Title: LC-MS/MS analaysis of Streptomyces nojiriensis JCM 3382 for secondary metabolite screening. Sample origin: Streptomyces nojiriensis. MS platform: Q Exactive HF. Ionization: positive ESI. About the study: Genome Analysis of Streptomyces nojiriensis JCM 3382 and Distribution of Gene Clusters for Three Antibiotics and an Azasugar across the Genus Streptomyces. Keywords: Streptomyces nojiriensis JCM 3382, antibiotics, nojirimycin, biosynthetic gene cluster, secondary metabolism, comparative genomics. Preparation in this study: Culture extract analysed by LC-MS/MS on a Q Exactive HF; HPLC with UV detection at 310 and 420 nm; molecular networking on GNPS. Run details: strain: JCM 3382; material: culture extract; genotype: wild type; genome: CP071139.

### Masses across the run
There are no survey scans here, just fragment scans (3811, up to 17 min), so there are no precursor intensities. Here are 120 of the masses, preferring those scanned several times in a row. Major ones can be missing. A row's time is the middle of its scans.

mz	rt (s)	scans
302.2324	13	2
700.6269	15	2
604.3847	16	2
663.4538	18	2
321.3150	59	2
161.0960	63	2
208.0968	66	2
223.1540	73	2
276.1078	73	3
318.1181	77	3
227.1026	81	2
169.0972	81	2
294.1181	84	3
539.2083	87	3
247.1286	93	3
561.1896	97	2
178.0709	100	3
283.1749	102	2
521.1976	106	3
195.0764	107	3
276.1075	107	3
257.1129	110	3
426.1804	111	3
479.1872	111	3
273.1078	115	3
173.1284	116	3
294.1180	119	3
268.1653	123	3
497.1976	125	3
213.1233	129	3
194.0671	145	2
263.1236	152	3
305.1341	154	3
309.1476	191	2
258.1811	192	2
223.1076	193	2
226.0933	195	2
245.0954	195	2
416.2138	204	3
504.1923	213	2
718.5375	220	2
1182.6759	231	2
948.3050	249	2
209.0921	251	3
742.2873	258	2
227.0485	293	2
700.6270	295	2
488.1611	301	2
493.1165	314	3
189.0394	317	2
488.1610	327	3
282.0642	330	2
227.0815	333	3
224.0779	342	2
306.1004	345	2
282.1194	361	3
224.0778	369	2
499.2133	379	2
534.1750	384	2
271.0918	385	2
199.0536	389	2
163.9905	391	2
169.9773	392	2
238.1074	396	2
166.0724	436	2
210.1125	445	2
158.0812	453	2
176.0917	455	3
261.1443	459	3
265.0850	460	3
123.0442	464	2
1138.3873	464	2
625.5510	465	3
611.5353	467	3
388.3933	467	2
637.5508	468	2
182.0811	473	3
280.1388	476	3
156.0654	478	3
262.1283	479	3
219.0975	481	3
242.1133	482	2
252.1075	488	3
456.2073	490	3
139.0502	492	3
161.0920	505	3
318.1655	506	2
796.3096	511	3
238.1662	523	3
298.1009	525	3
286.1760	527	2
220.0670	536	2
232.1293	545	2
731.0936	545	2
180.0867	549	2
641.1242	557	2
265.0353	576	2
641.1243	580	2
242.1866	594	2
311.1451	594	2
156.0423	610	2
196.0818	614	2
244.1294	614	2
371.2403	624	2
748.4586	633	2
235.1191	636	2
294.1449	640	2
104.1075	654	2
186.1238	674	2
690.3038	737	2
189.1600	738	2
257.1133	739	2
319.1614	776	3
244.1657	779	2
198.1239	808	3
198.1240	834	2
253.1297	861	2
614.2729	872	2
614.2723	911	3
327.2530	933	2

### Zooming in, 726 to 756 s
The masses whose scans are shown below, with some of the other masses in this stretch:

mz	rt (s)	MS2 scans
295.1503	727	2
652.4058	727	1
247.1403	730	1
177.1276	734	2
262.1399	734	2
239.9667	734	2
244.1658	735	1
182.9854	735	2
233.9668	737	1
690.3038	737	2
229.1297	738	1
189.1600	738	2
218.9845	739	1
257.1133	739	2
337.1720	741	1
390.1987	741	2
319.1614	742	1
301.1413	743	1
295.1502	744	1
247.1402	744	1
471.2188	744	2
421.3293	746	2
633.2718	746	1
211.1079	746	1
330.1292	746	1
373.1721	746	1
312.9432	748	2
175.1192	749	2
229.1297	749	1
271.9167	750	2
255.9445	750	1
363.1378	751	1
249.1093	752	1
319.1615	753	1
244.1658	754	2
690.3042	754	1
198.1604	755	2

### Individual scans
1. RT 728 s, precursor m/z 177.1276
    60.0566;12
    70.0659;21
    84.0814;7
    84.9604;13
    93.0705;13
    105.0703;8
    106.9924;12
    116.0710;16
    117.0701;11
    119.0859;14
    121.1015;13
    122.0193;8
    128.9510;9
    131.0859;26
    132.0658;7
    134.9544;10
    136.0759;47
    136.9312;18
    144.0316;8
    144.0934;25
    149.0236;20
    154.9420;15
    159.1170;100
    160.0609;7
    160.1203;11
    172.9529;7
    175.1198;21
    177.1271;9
Mass differences fit H2O to 159.1170, C2H6O to 131.0859. Fragments with one fitting formula: 159.1170 C12H15+, 131.0859 C10H11+, 121.1015 C9H13+, 119.0859 C9H11+, 117.0701 C9H9+, 105.0703 C8H9+, 93.0705 C7H9+. Formula: undetermined. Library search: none.

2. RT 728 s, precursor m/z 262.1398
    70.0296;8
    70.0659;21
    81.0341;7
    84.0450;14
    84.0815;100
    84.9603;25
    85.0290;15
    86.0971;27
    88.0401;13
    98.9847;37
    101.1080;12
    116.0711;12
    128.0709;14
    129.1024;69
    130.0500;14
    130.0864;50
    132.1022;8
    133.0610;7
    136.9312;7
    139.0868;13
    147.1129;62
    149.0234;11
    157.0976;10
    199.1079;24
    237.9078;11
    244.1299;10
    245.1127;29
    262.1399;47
[M+H]+ of C10H19N3O5; a weak lead is Alpha-Aspartyl-lysine, NCCCCC(NC(=O)C(N)CC(=O)O)C(=O)O or something close to it. (p = 0.52). Likely class: Carboxylic acids and derivatives.
Structure candidates for C10H19N3O5 [M+H]+, most likely first: 0.12 Alpha-Aspartyl-lysine, NCCCCC(NC(=O)C(N)CC(=O)O)C(=O)O | 0.88 other
Fragment ions: m/z 70.0296 C3H4NO+ | m/z 70.0659 C4H8N+ | m/z 81.0341 C5H5O+ | m/z 84.0450 C4H6NO+ | m/z 84.0815 C5H10N+ | m/z 85.0290 C4H5O2+ | m/z 86.0971 C5H12N+ | m/z 88.0401 C3H6NO2+ | m/z 101.1080 C5H13N2+ | m/z 116.0711 C5H10NO2+ | m/z 128.0709 C6H10NO2+ | m/z 129.1024 C6H13N2O+ | m/z 130.0500 C5H8NO3+ | m/z 130.0864 C6H12NO2+ | m/z 132.1022 C6H14NO2+ | m/z 133.0610 C4H9N2O3+ | m/z 139.0868 C7H11N2O+ | m/z 147.1129 C6H15N2O2+ | m/z 157.0976 C7H13N2O2+ | m/z 199.1079 C9H15N2O3+ | m/z 244.1299 C10H18N3O4+ | m/z 262.1399 precursor

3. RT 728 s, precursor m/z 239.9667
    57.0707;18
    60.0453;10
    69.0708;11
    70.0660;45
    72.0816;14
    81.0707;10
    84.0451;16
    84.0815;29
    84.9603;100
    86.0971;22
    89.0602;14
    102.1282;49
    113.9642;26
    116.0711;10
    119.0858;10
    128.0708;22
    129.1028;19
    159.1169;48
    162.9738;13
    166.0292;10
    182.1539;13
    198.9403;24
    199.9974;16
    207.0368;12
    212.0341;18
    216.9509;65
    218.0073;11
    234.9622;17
Formula: undetermined. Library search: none.

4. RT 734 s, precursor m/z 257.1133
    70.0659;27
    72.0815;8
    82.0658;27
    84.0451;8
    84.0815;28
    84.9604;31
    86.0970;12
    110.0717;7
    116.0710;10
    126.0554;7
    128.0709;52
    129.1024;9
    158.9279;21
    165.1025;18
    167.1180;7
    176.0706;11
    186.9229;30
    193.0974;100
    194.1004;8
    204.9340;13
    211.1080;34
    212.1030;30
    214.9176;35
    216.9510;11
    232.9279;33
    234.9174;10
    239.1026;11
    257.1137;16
C11H17N2O5+; most likely C11H16N2O5 as [M+H]+. No structure assigned. (p = 0.73). Likely class: Carboxylic acids and derivatives.
Fragment ions: m/z 70.0659 C4H8N+ | m/z 72.0815 C4H10N+ | m/z 82.0658 C5H8N+ | m/z 84.0451 C4H6NO+ | m/z 84.0815 C5H10N+ | m/z 86.0970 C5H12N+ | m/z 116.0710 C5H10NO2+ | m/z 126.0554 C6H8NO2+ | m/z 128.0709 C6H10NO2+ | m/z 129.1024 C6H13N2O+ | m/z 165.1025 C9H13N2O+ | m/z 167.1180 C9H15N2O+ | m/z 176.0706 C10H10NO2+ | m/z 193.0974 C10H13N2O2+ | m/z 211.1080 C10H15N2O3+ | m/z 239.1026 C11H15N2O4+ | m/z 257.1137 precursor

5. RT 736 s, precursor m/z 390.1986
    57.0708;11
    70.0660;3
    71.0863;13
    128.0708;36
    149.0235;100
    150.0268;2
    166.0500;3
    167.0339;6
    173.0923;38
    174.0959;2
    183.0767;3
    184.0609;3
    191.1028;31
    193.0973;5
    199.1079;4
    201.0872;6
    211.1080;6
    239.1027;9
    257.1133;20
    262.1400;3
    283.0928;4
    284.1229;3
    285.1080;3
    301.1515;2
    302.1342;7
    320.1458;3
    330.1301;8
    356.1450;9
[M+H]+ of C15H27N5O7; a weak lead is CC(N)C(=O)NC(CCC(=O)NC(CCCC(N)C(=O)O)C(=O)O)C(N)=O or something close to it. (p = 0.52).
Structure candidates for C15H27N5O7 [M+H]+, most likely first: 0.40 CC(N)C(=O)NC(CCC(=O)NC(CCCC(N)C(=O)O)C(=O)O)C(N)=O | 0.04 CC(N)C(=O)NC(CCC(=O)NC(CCCC(N)C(N)=O)C(=O)O)C(=O)O (in silico) | 0.56 other
Fragment ions: m/z 57.0708 C4H9+ | m/z 71.0863 C5H11+ | m/z 128.0708 C6H10NO2+ | m/z 149.0235 C8H5O3+ | m/z 167.0339 C8H7O4+ | m/z 173.0923 C7H13N2O3+ | m/z 191.1028 C7H15N2O4+ | m/z 193.0973 C10H13N2O2+ | m/z 201.0872 C8H13N2O4+ | m/z 211.1080 C10H15N2O3+ | m/z 239.1027 C11H15N2O4+ | m/z 257.1133 C11H17N2O5+ | m/z 283.0928 C12H15N2O6+ | m/z 330.1301 C13H20N3O7+

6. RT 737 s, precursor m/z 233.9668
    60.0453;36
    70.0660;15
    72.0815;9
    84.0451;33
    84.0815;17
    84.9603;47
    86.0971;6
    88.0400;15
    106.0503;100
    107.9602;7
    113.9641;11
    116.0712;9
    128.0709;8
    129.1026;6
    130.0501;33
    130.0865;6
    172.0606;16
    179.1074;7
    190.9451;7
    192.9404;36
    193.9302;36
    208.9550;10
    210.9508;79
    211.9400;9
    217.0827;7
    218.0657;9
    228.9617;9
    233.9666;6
Formula: undetermined. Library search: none.

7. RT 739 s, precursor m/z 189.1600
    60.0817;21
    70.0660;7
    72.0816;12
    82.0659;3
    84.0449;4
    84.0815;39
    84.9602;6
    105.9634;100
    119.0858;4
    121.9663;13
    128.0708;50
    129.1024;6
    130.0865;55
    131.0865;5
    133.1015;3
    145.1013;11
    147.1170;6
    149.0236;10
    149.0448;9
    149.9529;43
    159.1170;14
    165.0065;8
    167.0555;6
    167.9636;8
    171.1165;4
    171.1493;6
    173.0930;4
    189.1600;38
Mass differences fit C3H9N to 130.0865. Fragments with one fitting formula: 171.1493 C9H19N2O+, 130.0865 C6H12NO2+, 129.1024 C6H13N2O+, 84.0815 C5H10N+. Often a marker: 84.0815 (lysine or pipecolate immonium); isomers are possible. Formula: undetermined. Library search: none.

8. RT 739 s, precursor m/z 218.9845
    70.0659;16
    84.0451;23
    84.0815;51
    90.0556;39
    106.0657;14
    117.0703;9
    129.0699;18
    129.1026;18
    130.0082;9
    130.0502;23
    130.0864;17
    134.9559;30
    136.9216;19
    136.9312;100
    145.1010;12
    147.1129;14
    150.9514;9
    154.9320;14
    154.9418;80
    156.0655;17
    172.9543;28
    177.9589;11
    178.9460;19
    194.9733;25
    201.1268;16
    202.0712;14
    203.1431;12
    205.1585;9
Formula: undetermined. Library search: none.

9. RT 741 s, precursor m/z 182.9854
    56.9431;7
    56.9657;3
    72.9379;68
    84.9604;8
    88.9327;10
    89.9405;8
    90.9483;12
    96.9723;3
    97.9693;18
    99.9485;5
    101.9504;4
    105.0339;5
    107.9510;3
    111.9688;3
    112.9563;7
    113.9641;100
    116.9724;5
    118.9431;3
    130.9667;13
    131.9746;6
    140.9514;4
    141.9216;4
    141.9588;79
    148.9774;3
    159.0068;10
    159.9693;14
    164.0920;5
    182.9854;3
Reads as inorganic or metal-containing ion. (p = 0.80)

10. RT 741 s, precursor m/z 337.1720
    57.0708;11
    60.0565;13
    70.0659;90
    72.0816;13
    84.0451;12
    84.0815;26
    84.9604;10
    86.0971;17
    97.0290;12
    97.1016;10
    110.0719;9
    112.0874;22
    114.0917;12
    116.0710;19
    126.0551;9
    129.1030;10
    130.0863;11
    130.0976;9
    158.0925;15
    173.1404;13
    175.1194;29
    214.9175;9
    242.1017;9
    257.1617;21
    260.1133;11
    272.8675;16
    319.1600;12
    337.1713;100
Tentative composition C12H25N4O7+. This ion alone may not settle the call. (p = 0.89).
Fragment ions: m/z 57.0708 C4H9+ | m/z 70.0659 C4H8N+ | m/z 72.0816 C4H10N+ | m/z 84.0451 C4H6NO+ | m/z 84.0815 C5H10N+ | m/z 86.0971 C5H12N+ | m/z 97.0290 C5H5O2+ | m/z 97.1016 C7H13+ | m/z 110.0719 C5H8N3+ | m/z 112.0874 C5H10N3+ | m/z 114.0917 C6H12NO+ | m/z 116.0710 C5H10NO2+ | m/z 126.0551 C6H8NO2+ | m/z 129.1030 C6H13N2O+ | m/z 130.0863 C6H12NO2+ | m/z 130.0976 C5H12N3O+ | m/z 158.0925 C6H12N3O2+ | m/z 173.1404 C7H17N4O+ | m/z 175.1194 C6H15N4O2+ | m/z 242.1017 C9H14N4O4+• | m/z 257.1617 C11H21N4O3+ | m/z 260.1133 C11H18NO6+ | m/z 337.1713 precursor

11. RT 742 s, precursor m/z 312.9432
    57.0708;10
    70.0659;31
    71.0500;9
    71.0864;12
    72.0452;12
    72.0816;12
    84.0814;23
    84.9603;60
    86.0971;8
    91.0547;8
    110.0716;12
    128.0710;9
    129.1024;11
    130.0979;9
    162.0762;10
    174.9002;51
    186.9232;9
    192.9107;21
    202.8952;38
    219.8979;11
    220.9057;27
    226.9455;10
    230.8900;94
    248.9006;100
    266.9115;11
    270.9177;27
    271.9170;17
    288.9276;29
Fragments with one fitting formula: 110.0716 C5H8N3+, 91.0547 C7H7+, 86.0971 C5H12N+, 84.0814 C5H10N+. Often a marker: 84.0814 (lysine or pipecolate immonium); isomers are possible. Formula: undetermined. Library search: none.

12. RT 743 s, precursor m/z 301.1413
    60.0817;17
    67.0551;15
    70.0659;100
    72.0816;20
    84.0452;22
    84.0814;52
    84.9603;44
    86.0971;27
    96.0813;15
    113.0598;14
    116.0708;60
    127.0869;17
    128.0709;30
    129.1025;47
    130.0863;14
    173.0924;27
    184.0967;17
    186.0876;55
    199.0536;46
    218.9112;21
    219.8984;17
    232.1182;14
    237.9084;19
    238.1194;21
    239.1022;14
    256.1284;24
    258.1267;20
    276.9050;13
Fragments with one fitting formula: 173.0924 C7H13N2O3+, 130.0863 C6H12NO2+, 129.1025 C6H13N2O+, 128.0709 C6H10NO2+, 127.0869 C6H11N2O+, 116.0708 C5H10NO2+, 113.0598 C6H9O2+, 96.0813 C6H10N+, 86.0971 C5H12N+, 84.0814 C5H10N+. Often a marker: 86.0971 (leucine or isoleucine immonium), 84.0814 (lysine or pipecolate immonium); isomers are possible. Formula: undetermined. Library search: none.

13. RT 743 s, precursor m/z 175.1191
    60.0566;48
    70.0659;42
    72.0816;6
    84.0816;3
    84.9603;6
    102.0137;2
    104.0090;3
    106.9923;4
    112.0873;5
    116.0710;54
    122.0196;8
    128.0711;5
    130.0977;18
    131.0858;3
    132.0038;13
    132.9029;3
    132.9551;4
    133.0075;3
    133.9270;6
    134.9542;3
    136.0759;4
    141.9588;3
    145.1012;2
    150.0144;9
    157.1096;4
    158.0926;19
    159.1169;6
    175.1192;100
C6H15N4O2+; most likely C6H14N4O2 as [M+H]+. No structure assigned. (p = 0.99).
Structure candidates for C6H14N4O2 [M+H]+, most likely first: 0.33 Arginine, NC(N)=NCCCC(N)C(=O)O | 0.67 other
Fragment ions: m/z 70.0659 C4H8N+ | m/z 72.0816 C4H10N+ | m/z 84.0816 C5H10N+ | m/z 112.0873 C5H10N3+ | m/z 116.0710 C5H10NO2+ | m/z 130.0977 C5H12N3O+ | m/z 157.1096 C6H13N4O+ | m/z 158.0926 C6H12N3O2+ | m/z 175.1192 precursor

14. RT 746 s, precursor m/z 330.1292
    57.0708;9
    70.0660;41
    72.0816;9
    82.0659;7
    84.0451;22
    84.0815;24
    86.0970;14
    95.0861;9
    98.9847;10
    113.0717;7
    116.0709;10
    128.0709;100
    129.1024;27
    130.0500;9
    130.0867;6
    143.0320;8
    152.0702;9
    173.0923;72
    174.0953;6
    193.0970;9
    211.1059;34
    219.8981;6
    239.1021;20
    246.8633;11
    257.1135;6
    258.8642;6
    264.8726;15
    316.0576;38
Fragments with one fitting formula: 173.0923 C7H13N2O3+, 130.0867 C6H12NO2+, 130.0500 C5H8NO3+, 129.1024 C6H13N2O+, 128.0709 C6H10NO2+, 116.0709 C5H10NO2+, 113.0717 C5H9N2O+, 95.0861 C7H11+, 86.0970 C5H12N+, 84.0815 C5H10N+, 84.0451 C4H6NO+, 82.0659 C5H8N+. Often a marker: 84.0815 (lysine or pipecolate immonium), 84.0451 (glutamate or glutamine fragment); isomers are possible. Formula: undetermined. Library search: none.

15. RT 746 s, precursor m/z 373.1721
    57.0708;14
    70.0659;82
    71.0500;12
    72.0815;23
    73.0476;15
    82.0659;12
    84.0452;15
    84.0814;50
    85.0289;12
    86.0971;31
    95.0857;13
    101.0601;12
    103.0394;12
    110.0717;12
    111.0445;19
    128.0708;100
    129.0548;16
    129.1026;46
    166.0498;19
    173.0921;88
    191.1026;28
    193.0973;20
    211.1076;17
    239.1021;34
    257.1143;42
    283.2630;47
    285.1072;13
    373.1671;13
Comes out with scan 5, and the two masses fit one molecule, C15H27N5O7, as [M+H]+ there and [M+H-NH3]+ here. That would make the ion C15H25N4O7+.
Fragment ions: m/z 57.0708 C4H9+ | m/z 70.0659 C4H8N+ | m/z 71.0500 C4H7O+ | m/z 72.0815 C4H10N+ | m/z 82.0659 C5H8N+ | m/z 84.0452 C4H6NO+ | m/z 84.0814 C5H10N+ | m/z 85.0289 C4H5O2+ | m/z 86.0971 C5H12N+ | m/z 95.0857 C7H11+ | m/z 101.0601 C5H9O2+ | m/z 103.0394 C4H7O3+ | m/z 110.0717 C5H8N3+ | m/z 111.0445 C6H7O2+ | m/z 128.0708 C6H10NO2+ | m/z 129.0548 C6H9O3+ | m/z 129.1026 C6H13N2O+ | m/z 166.0498 C8H8NO3+ | m/z 173.0921 C7H13N2O3+ | m/z 191.1026 C7H15N2O4+ | m/z 193.0973 C10H13N2O2+ | m/z 211.1076 C10H15N2O3+ | m/z 257.1143 C11H17N2O5+

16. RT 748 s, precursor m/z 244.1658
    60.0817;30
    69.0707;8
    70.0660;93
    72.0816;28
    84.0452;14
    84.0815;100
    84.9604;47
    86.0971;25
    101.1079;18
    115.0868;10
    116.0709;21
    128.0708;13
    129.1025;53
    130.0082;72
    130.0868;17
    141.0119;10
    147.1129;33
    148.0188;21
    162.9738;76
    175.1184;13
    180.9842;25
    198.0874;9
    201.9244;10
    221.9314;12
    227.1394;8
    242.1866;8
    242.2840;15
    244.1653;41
C11H22N3O3+; most likely C11H21N3O3 as [M+H]+. No structure assigned. (p = 0.97).
Fragment ions: m/z 60.0817 C3H10N+ | m/z 69.0707 C5H9+ | m/z 70.0660 C4H8N+ | m/z 72.0816 C4H10N+ | m/z 84.0452 C4H6NO+ | m/z 84.0815 C5H10N+ | m/z 86.0971 C5H12N+ | m/z 101.1079 C5H13N2+ | m/z 115.0868 C5H11N2O+ | m/z 116.0709 C5H10NO2+ | m/z 128.0708 C6H10NO2+ | m/z 129.1025 C6H13N2O+ | m/z 130.0868 C6H12NO2+ | m/z 147.1129 C6H15N2O2+ | m/z 227.1394 C11H19N2O3+ | m/z 244.1653 precursor

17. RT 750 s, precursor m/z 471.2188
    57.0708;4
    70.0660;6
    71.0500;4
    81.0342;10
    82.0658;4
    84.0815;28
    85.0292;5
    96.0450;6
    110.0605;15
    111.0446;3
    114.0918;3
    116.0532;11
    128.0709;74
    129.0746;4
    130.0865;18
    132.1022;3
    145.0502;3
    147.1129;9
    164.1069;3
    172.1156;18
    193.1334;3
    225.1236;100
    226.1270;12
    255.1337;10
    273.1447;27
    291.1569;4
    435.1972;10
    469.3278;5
Composition C18H35N2O12+; not identified further. (p = 0.98).
Fragment ions: m/z 70.0660 C4H8N+ | m/z 81.0342 C5H5O+ | m/z 82.0658 C5H8N+ | m/z 84.0815 C5H10N+ | m/z 85.0292 C4H5O2+ | m/z 96.0450 C5H6NO+ | m/z 110.0605 C6H8NO+ | m/z 128.0709 C6H10NO2+ | m/z 130.0865 C6H12NO2+ | m/z 147.1129 C6H15N2O2+ | m/z 225.1236 C11H17N2O3+ | m/z 273.1447 C12H21N2O5+

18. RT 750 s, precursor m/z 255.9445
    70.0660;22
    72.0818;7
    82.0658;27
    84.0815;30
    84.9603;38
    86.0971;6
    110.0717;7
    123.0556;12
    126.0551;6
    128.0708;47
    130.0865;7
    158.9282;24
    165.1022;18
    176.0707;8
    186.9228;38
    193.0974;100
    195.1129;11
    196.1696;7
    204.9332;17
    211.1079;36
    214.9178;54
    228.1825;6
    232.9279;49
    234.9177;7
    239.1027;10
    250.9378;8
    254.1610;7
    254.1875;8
Formula: undetermined. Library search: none.

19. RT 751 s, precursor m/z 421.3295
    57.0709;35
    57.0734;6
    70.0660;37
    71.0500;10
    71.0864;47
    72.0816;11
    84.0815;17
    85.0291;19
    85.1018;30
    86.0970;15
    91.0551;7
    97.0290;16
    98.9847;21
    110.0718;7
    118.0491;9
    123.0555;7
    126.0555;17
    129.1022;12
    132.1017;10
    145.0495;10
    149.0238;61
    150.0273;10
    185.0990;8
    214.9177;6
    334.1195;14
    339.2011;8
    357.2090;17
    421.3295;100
Fragments with one fitting formula: 126.0555 C6H8NO2+, 123.0555 C6H7N2O+, 110.0718 C5H8N3+, 97.0290 C5H5O2+, 86.0970 C5H12N+, 85.1018 C6H13+, 85.0291 C4H5O2+, 84.0815 C5H10N+. Often a marker: 86.0970 (leucine or isoleucine immonium), 84.0815 (lysine or pipecolate immonium); isomers are possible. Formula: undetermined. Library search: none.

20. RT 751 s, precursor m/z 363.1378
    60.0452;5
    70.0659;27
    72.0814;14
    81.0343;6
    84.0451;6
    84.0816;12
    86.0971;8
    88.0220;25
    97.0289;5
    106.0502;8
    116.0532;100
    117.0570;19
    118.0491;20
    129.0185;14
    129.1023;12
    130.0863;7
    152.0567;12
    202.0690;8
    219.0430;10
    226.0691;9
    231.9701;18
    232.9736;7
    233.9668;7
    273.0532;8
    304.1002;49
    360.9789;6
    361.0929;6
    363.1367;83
Fragments with one fitting formula: 130.0863 C6H12NO2+, 129.1023 C6H13N2O+, 129.0185 C5H5O4+, 106.0502 C3H8NO3+, 97.0289 C5H5O2+, 86.0971 C5H12N+, 84.0451 C4H6NO+, 72.0814 C4H10N+. Formula: undetermined. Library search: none.

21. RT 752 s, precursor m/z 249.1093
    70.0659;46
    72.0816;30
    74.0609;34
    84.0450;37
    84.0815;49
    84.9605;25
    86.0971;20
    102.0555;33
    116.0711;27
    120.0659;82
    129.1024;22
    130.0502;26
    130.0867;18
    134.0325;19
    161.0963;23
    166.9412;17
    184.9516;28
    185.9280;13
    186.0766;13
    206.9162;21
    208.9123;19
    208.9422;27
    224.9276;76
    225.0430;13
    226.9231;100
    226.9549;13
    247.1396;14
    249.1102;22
Fragments with one fitting formula: 130.0867 C6H12NO2+, 130.0502 C5H8NO3+, 129.1024 C6H13N2O+, 120.0659 C4H10NO3+, 116.0711 C5H10NO2+, 102.0555 C4H8NO2+, 86.0971 C5H12N+, 84.0815 C5H10N+, 84.0450 C4H6NO+. Often a marker: 86.0971 (leucine or isoleucine immonium), 84.0815 (lysine or pipecolate immonium), 84.0450 (glutamate or glutamine fragment); isomers are possible. Formula: undetermined. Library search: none.

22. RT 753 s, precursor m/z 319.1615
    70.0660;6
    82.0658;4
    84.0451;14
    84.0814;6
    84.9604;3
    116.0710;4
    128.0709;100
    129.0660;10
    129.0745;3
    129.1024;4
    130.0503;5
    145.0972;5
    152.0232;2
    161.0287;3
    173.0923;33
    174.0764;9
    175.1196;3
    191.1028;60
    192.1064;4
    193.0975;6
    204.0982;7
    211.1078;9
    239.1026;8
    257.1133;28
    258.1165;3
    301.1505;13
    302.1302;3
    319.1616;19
C12H23N4O6+; most likely C12H22N4O6 as [M+H]+. No structure assigned. (p = 0.99).
Structure candidates for C12H22N4O6 [M+H]+, most likely first: 0.56 NC(=O)C(N)CCC(=O)NC(CCCC(N)C(=O)O)C(=O)O | 0.07 glutamyl-meso-diaminopimelic acid, NC(=O)CCC(N)C(=O)NC(CCCC(N)C(=O)O)C(=O)O | 0.37 other
Fragment ions: m/z 70.0660 C4H8N+ | m/z 82.0658 C5H8N+ | m/z 84.0451 C4H6NO+ | m/z 84.0814 C5H10N+ | m/z 128.0709 C6H10NO2+ | m/z 129.0660 C5H9N2O2+ | m/z 129.1024 C6H13N2O+ | m/z 130.0503 C5H8NO3+ | m/z 145.0972 C6H13N2O2+ | m/z 173.0923 C7H13N2O3+ | m/z 174.0764 C7H12NO4+ | m/z 191.1028 C7H15N2O4+ | m/z 193.0975 C10H13N2O2+ | m/z 204.0982 C7H14N3O4+ | m/z 211.1078 C10H15N2O3+ | m/z 239.1026 C11H15N2O4+ | m/z 257.1133 C11H17N2O5+ | m/z 319.1616 precursor

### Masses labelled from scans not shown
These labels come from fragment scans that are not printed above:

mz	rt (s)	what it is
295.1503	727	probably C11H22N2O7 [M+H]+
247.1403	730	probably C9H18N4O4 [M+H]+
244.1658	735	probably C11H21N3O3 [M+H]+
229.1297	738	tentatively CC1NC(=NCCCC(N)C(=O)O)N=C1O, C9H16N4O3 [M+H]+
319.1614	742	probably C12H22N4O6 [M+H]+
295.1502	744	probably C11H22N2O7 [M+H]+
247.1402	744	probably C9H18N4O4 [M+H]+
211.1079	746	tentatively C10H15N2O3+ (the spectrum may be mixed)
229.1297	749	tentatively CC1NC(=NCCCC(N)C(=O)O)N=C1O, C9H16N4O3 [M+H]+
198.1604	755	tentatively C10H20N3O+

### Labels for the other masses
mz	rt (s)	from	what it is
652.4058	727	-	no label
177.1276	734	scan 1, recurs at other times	no label (perhaps background, or a peak's tail)
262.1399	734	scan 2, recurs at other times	tentatively Alpha-Aspartyl-lysine or an isomer, C10H19N3O5 [M+H]+ (perhaps background, or a peak's tail)
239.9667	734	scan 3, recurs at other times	no label (perhaps background, or a peak's tail)
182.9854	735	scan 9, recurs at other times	probably an inorganic or metal-containing ion (perhaps background, or a peak's tail)
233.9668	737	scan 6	no label
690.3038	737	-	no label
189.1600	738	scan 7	no label
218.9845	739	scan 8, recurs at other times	no label (perhaps background, or a peak's tail)
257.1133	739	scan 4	probably C11H16N2O5 [M+H]+
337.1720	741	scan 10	tentatively C12H25N4O7+
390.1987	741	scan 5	tentatively CC(N)C(=O)NC(CCC(=O)NC(CCCC(N)C(=O)O)C(=O)O)C(N)=O or an isomer, C15H27N5O7 [M+H]+
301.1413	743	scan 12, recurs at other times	no label (perhaps background, or a peak's tail)
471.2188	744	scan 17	C18H35N2O12+
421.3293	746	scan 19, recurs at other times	no label (perhaps background, or a peak's tail)
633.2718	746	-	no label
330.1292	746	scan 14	no label
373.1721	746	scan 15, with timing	probably [M+H-NH3]+ of the molecule that gives 390.1987 (C15H27N5O7)
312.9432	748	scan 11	no label
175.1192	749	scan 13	probably C6H14N4O2 [M+H]+
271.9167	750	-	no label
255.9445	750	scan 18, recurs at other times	no label (perhaps background, or a peak's tail)
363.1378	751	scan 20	no label
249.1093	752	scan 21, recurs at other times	no label (perhaps background, or a peak's tail)
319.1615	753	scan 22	probably C12H22N4O6 [M+H]+
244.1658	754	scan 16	probably C11H21N3O3 [M+H]+
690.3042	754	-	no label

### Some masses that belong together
- At 741 s, 2 masses probably come from one molecule, tentatively CC(N)C(=O)NC(CCC(=O)NC(CCCC(N)C(=O)O)C(=O)O)C(N)=O or an isomer (C15H27N5O7): 390.1987 [M+H]+ and 373.1721 [M+H-NH3]+.